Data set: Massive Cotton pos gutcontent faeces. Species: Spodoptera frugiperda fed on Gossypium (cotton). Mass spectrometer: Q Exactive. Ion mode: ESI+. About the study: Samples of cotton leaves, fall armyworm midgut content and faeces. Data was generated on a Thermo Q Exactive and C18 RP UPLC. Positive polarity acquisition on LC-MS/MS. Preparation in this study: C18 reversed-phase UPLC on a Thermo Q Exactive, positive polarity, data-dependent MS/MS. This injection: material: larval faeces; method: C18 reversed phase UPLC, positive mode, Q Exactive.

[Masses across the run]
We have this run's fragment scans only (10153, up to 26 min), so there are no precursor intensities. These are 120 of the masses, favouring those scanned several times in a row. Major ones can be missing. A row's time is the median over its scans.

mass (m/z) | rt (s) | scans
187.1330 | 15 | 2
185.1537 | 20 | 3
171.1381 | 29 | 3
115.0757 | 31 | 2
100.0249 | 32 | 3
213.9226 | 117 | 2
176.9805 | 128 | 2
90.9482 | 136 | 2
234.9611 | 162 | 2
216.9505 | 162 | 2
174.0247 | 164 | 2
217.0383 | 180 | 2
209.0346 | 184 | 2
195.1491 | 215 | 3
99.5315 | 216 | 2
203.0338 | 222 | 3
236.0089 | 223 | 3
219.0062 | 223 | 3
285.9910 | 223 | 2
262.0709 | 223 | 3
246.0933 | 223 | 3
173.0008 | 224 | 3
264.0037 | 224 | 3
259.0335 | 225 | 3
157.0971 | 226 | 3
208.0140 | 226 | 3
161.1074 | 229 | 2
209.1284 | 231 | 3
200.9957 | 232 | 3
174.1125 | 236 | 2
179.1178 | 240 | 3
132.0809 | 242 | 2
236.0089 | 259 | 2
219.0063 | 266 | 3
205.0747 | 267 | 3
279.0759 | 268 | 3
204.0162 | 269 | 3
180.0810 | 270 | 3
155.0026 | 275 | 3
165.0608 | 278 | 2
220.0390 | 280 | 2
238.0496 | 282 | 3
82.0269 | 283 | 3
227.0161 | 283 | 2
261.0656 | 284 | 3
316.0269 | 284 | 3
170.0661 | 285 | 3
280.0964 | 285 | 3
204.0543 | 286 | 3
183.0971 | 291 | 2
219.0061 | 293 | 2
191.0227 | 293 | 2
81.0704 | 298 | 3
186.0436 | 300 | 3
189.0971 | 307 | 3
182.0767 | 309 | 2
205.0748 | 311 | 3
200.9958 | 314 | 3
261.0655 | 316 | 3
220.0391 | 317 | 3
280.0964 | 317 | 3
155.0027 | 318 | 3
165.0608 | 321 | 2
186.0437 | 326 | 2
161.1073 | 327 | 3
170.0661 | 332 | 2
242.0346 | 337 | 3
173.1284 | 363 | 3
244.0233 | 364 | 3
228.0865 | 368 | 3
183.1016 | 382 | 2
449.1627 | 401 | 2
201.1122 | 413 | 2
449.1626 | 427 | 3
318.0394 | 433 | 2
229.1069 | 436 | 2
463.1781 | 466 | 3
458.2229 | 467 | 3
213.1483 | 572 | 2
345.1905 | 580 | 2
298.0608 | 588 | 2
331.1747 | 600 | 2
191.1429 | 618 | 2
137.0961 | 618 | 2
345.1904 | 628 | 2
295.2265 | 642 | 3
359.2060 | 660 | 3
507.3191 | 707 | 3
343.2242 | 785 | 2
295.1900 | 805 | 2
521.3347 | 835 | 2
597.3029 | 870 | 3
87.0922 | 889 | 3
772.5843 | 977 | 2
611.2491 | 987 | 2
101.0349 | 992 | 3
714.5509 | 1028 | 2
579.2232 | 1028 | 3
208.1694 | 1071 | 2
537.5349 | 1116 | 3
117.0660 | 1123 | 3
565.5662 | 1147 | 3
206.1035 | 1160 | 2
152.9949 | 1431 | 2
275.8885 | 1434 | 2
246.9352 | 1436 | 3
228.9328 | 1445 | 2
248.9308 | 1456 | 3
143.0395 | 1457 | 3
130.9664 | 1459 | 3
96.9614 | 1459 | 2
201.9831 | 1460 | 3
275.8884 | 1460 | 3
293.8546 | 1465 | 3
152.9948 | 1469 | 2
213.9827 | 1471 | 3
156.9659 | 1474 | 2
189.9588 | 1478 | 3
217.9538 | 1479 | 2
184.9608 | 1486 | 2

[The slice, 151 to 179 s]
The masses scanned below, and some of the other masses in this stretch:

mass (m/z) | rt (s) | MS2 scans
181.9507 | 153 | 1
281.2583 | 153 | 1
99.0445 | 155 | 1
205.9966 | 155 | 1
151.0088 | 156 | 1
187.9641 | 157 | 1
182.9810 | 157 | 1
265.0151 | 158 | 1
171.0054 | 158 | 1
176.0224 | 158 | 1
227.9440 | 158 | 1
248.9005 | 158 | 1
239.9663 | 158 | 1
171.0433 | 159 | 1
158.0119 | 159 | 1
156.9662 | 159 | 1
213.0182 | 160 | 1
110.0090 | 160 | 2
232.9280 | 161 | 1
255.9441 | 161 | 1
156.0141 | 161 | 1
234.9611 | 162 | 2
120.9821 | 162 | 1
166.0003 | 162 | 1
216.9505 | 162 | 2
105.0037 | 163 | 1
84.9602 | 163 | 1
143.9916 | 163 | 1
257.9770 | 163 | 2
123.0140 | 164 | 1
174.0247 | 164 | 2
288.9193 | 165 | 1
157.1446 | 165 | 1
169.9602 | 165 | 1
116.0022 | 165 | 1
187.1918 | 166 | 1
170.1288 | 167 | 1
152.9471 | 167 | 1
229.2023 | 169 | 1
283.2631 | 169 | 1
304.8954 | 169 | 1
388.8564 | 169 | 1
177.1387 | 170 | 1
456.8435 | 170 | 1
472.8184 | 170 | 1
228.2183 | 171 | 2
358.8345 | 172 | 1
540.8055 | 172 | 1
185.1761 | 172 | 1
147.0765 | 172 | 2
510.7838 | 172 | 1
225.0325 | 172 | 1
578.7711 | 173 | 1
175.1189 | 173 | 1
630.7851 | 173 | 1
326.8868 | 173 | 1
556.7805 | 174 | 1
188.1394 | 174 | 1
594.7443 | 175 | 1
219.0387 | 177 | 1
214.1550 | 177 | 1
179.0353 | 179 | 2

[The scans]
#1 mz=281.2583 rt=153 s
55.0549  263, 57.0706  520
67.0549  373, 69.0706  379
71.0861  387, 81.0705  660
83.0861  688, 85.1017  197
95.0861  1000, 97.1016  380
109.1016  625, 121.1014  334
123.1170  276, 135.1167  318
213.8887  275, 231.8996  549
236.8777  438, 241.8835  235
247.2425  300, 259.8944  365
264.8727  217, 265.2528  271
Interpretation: Low-mass fragments fit 135.1167 C10H15+, 123.1170 C9H15+, 121.1014 C9H13+, 109.1016 C8H13+, 97.1016 C7H13+, 95.0861 C7H11+, 85.1017 C6H13+, 83.0861 C6H11+, 81.0705 C6H9+, 71.0861 C5H11+, 69.0706 C5H9+, 67.0549 C5H7+, 57.0706 C4H9+, 55.0549 C4H7+. Tentative formulas, best first: C17H33N2O+ 0.42. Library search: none.

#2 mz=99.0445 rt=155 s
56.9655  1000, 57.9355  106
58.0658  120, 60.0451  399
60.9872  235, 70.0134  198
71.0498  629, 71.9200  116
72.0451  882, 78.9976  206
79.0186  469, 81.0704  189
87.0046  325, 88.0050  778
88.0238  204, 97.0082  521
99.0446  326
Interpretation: Mass differences fit CO to 71.0498. Low-mass fragments fit 71.0498 C4H7O+. No formula scored well. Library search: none.

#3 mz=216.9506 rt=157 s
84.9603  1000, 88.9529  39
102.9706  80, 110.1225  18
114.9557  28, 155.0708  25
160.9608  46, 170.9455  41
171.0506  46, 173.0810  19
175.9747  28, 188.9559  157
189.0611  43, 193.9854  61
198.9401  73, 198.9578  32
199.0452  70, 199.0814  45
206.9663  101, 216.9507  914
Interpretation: Reads as inorganic or metal-containing ion. Estimated probability 0.80.

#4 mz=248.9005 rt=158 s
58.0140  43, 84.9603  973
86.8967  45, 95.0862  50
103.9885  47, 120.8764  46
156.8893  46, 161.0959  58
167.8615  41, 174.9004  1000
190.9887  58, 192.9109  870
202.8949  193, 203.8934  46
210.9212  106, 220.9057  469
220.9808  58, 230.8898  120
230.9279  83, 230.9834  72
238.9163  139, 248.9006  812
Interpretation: Reads as inorganic or metal-containing ion. Estimated probability 0.80.

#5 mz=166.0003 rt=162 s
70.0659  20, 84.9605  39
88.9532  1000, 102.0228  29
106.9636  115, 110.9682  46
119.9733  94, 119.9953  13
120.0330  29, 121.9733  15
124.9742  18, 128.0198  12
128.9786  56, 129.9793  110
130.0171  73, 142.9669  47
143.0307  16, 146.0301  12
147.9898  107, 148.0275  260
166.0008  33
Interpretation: Reads as inorganic or metal-containing ion. Estimated probability 0.80.

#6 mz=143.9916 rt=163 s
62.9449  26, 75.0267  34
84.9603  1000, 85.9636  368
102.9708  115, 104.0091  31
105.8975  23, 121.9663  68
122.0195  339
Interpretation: Reads as inorganic or metal-containing ion. Estimated probability 0.80.

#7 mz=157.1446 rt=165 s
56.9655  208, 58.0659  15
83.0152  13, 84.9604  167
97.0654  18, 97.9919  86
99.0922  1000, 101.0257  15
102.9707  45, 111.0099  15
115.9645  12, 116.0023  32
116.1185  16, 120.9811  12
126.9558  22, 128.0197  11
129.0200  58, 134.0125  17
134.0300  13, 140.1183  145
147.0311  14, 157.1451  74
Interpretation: C7H17N4+; most likely C7H16N4 as [M+H]+. No structure assigned. Estimated probability 0.78.
Peak formulas, by exact mass:
- 99.0922 C5H11N2+ loss of C2H6N2
- 140.1183 C7H14N3+ loss of NH3
- 157.1451 precursor

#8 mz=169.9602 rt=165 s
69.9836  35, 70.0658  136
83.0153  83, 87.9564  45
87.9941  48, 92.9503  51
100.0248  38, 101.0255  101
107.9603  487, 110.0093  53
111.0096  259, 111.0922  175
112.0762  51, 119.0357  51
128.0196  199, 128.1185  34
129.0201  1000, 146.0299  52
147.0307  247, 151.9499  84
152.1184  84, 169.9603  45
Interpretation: No formula scored well. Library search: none.

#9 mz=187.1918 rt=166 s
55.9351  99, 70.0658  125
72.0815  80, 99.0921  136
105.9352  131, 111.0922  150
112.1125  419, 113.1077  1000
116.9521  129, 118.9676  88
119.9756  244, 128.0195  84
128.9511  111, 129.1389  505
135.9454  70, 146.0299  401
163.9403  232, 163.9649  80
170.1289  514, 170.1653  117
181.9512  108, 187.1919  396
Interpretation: C9H23N4+; most likely C9H22N4 as [M+H]+. No structure assigned. Estimated probability 0.96.
Peak formulas, by exact mass:
- 70.0658 C4H8N+
- 72.0815 C4H10N+
- 99.0921 C5H11N2+ loss of C4H12N2
- 112.1125 C7H14N+ loss of C2H9N3
- 113.1077 C6H13N2+ loss of C3H10N2
- 129.1389 C7H17N2+ loss of C2H6N2
- 170.1653 C9H20N3+ loss of NH3
- 187.1919 precursor

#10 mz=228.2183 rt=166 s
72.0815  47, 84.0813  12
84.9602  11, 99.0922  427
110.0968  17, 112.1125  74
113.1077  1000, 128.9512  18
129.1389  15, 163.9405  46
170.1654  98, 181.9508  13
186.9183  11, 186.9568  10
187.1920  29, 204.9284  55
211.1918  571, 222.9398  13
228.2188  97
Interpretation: C11H26N5+; most likely C11H25N5 as [M+H]+. No structure assigned. Estimated probability 0.76.
Peak formulas, by exact mass:
- 72.0815 C4H10N+
- 99.0922 C5H11N2+
- 112.1125 C7H14N+
- 113.1077 C6H13N2+
- 170.1654 C9H20N3+ loss of C2H6N2
- 211.1918 C11H23N4+ loss of NH3
- 228.2188 precursor

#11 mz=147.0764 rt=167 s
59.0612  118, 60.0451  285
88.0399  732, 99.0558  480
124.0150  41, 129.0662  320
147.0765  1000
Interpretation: C5H11N2O3+; most likely C5H10N2O3 as [M+H]+. No structure assigned. Estimated probability 0.85.
Peak formulas, by exact mass:
- 59.0612 C2H7N2+ loss of C3H4O3
- 60.0451 C2H6NO+ loss of C3H5NO2
- 88.0399 C3H6NO2+ loss of C2H5NO
- 99.0558 C4H7N2O+ loss of CH4O2
- 129.0662 C5H9N2O2+ loss of H2O
- 147.0765 precursor

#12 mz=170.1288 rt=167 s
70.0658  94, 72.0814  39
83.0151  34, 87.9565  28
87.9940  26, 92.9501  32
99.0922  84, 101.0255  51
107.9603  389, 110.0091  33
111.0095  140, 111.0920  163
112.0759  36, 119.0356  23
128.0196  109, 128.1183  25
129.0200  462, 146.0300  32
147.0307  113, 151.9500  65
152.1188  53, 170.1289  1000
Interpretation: Ion formula C8H16N3O+; adduct and structure open. Another ion of the same compound would help confirm this.

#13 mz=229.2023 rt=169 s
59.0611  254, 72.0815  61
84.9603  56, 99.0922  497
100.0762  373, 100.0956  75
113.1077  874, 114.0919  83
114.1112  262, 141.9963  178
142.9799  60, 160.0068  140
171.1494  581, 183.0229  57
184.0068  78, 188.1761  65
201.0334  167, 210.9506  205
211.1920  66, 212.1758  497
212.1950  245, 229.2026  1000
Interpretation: C11H25N4O+; most likely C11H24N4O as [M+H]+. No structure assigned. Estimated probability 0.85.
Structure candidates for C11H24N4O [M+H]+, most likely first:
- CC(=N)NCCCCNCCCNC(C)=O (in silico) 0.13
- other 0.87
Peak formulas, by exact mass:
- 59.0611 C2H7N2+
- 72.0815 C4H10N+
- 99.0922 C5H11N2+
- 100.0762 C5H10NO+
- 113.1077 C6H13N2+
- 114.0919 C6H12NO+
- 171.1494 C9H19N2O+ loss of C2H6N2
- 188.1761 C9H22N3O+ loss of C2H3N
- 211.1920 C11H23N4+ loss of H2O
- 212.1758 C11H22N3O+ loss of NH3
- 229.2026 precursor

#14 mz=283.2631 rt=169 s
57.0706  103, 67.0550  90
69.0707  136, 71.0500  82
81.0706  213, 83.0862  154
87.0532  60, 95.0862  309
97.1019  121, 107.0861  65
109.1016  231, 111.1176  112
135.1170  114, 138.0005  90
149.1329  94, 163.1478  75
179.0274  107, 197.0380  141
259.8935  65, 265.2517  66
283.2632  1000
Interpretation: C18H35O2+; most likely C18H34O2 as [M+H]+. No structure assigned. Estimated probability 0.77.
Peak formulas, by exact mass:
- 57.0706 C4H9+
- 67.0550 C5H7+
- 69.0707 C5H9+
- 71.0500 C4H7O+
- 81.0706 C6H9+
- 83.0862 C6H11+
- 95.0862 C7H11+
- 97.1019 C7H13+
- 107.0861 C8H11+
- 109.1016 C8H13+
- 111.1176 C8H15+
- 135.1170 C10H15+
- 149.1329 C11H17+
- 283.2632 precursor

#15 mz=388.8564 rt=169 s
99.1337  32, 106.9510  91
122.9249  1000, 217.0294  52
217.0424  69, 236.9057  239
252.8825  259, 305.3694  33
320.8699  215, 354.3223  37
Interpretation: Reads as inorganic or metal-containing ion. Estimated probability 0.80.

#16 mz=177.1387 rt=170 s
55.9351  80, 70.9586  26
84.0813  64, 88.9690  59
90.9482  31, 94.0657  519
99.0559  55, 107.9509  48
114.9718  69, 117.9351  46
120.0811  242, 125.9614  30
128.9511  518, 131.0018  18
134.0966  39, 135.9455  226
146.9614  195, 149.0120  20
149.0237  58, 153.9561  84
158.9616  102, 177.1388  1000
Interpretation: C11H17N2+; most likely C11H16N2 as [M+H]+. No structure assigned.

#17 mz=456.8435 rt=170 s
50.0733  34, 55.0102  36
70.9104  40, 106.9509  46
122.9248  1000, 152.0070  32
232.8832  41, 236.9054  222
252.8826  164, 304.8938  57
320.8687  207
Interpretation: Reads as inorganic or metal-containing ion. Estimated probability 0.80.

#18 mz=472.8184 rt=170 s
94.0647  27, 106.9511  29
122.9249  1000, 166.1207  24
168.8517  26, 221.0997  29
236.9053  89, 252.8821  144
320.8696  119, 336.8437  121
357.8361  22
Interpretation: Reads as inorganic or metal-containing ion. Estimated probability 0.80.

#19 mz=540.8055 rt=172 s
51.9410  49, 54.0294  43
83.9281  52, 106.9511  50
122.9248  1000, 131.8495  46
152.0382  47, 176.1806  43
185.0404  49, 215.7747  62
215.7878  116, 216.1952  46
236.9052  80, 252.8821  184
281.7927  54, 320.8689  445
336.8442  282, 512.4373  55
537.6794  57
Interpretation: Reads as inorganic or metal-containing ion. Estimated probability 0.80.

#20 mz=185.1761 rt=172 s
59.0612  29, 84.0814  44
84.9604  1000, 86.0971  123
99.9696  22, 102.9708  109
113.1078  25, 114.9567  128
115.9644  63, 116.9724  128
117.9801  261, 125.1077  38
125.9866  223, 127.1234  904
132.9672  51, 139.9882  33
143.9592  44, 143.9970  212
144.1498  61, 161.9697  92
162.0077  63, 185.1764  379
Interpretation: C9H21N4+; most likely C9H20N4 as [M+H]+. No structure assigned. Much of the strong signal is not assigned to this ion.

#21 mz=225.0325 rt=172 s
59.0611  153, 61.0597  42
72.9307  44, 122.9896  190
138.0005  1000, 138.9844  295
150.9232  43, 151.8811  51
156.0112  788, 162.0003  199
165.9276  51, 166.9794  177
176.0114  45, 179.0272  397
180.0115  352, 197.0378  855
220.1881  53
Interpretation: Mass differences fit CO to 197.0378, CH3NO to 180.0115, CH2O2 to 179.0272. No formula scored well. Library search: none.

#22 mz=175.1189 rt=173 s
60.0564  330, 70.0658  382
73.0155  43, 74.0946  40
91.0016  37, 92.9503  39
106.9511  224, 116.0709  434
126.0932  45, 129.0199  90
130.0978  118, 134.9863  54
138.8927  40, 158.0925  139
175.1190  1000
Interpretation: Tentative: Arginine (C6H14N4O2, [M+H]+), C(=O)(O)C(N)CCCN=C(N)N, or a close isomer.
Peak formulas, by exact mass:
- 70.0658 C4H8N+
- 116.0709 C5H10NO2+ loss of CH5N3
- 130.0978 C5H12N3O+ loss of CH3NO
- 158.0925 C6H12N3O2+ loss of NH3
- 175.1190 precursor

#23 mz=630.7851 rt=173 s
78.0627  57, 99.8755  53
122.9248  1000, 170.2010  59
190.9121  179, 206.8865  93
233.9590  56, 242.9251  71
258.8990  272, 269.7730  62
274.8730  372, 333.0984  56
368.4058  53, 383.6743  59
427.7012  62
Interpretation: Reads as inorganic or metal-containing ion. Estimated probability 0.80.

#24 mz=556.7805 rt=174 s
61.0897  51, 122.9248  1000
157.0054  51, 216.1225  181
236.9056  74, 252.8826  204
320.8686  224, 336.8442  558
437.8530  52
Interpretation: Reads as inorganic or metal-containing ion. Estimated probability 0.80.

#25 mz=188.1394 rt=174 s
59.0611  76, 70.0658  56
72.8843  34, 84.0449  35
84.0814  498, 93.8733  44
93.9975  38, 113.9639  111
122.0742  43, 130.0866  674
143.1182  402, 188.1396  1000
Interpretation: [M+H]+ of C8H17N3O2; best candidate, uncertain: NIL, CC(=N)NCCCCC(N)C(=O)O. Estimated probability 0.52.
Structure candidates for C8H17N3O2 [M+H]+, most likely first:
- NIL, CC(=N)NCCCCC(N)C(=O)O 0.52
- other 0.48
Peak formulas, by exact mass:
- 59.0611 C2H7N2+
- 70.0658 C4H8N+
- 84.0449 C4H6NO+
- 84.0814 C5H10N+
- 130.0866 C6H12NO2+ loss of C2H6N2
- 143.1182 C7H15N2O+ loss of CH3NO
- 188.1396 precursor

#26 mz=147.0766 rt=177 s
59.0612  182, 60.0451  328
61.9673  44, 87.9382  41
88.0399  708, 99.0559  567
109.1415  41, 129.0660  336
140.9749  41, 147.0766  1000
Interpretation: C5H11N2O3+; most likely C5H10N2O3 as [M+H]+. No structure assigned. Estimated probability 0.85.
Peak formulas, by exact mass:
- 59.0612 C2H7N2+ loss of C3H4O3
- 60.0451 C2H6NO+ loss of C3H5NO2
- 88.0399 C3H6NO2+ loss of C2H5NO
- 99.0559 C4H7N2O+ loss of CH4O2
- 129.0660 C5H9N2O2+ loss of H2O
- 147.0766 precursor

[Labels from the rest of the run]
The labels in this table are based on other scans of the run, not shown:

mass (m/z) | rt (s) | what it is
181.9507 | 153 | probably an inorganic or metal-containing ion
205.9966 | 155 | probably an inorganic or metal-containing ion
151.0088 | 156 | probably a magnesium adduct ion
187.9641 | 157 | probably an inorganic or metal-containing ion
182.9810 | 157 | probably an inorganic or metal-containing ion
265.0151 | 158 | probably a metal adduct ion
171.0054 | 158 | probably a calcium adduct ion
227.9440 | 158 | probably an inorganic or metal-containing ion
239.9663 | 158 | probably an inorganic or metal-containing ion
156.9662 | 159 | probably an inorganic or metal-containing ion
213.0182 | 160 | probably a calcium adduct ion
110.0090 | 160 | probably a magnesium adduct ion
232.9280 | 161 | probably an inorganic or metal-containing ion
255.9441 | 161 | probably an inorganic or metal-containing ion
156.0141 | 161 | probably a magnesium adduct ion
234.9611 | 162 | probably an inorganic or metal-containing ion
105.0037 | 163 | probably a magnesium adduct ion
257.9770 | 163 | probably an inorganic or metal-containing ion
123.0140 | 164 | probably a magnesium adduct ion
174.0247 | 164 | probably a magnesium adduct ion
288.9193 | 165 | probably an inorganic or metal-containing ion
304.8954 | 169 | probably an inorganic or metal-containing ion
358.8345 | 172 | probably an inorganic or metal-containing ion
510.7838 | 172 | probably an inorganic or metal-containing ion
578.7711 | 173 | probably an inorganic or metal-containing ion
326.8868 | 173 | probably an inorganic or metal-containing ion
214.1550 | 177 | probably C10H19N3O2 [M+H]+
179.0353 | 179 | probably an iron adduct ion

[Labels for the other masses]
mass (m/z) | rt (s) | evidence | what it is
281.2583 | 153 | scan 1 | not assigned
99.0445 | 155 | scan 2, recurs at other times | not assigned (perhaps background, or a peak's tail)
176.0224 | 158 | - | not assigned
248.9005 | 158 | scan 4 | probably an inorganic or metal-containing ion
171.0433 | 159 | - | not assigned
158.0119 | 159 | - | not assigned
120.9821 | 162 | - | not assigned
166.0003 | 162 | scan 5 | probably an inorganic or metal-containing ion
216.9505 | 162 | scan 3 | probably an inorganic or metal-containing ion
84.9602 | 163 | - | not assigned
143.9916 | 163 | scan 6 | probably an inorganic or metal-containing ion
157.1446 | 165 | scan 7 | probably C7H16N4 [M+H]+
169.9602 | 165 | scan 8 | not assigned
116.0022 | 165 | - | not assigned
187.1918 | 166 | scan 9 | probably C9H22N4 [M+H]+
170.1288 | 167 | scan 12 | probably C8H16N3O+
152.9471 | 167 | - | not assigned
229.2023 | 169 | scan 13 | probably C11H24N4O [M+H]+
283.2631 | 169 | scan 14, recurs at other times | probably C18H34O2 [M+H]+ (perhaps background, or a peak's tail)
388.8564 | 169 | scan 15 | probably an inorganic or metal-containing ion
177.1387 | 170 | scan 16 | probably C11H16N2 [M+H]+
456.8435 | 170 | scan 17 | probably an inorganic or metal-containing ion
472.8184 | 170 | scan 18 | probably an inorganic or metal-containing ion
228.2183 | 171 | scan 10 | probably C11H25N5 [M+H]+
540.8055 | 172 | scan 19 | probably an inorganic or metal-containing ion
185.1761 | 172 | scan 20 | probably C9H20N4 [M+H]+ (the spectrum may be mixed)
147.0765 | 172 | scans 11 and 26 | probably C5H10N2O3 [M+H]+
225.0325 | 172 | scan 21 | not assigned
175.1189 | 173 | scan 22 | tentatively Arginine or an isomer, C6H14N4O2 [M+H]+
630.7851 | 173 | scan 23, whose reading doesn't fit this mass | not assigned
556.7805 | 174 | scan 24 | probably an inorganic or metal-containing ion
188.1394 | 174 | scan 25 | tentatively NIL, C8H17N3O2 [M+H]+
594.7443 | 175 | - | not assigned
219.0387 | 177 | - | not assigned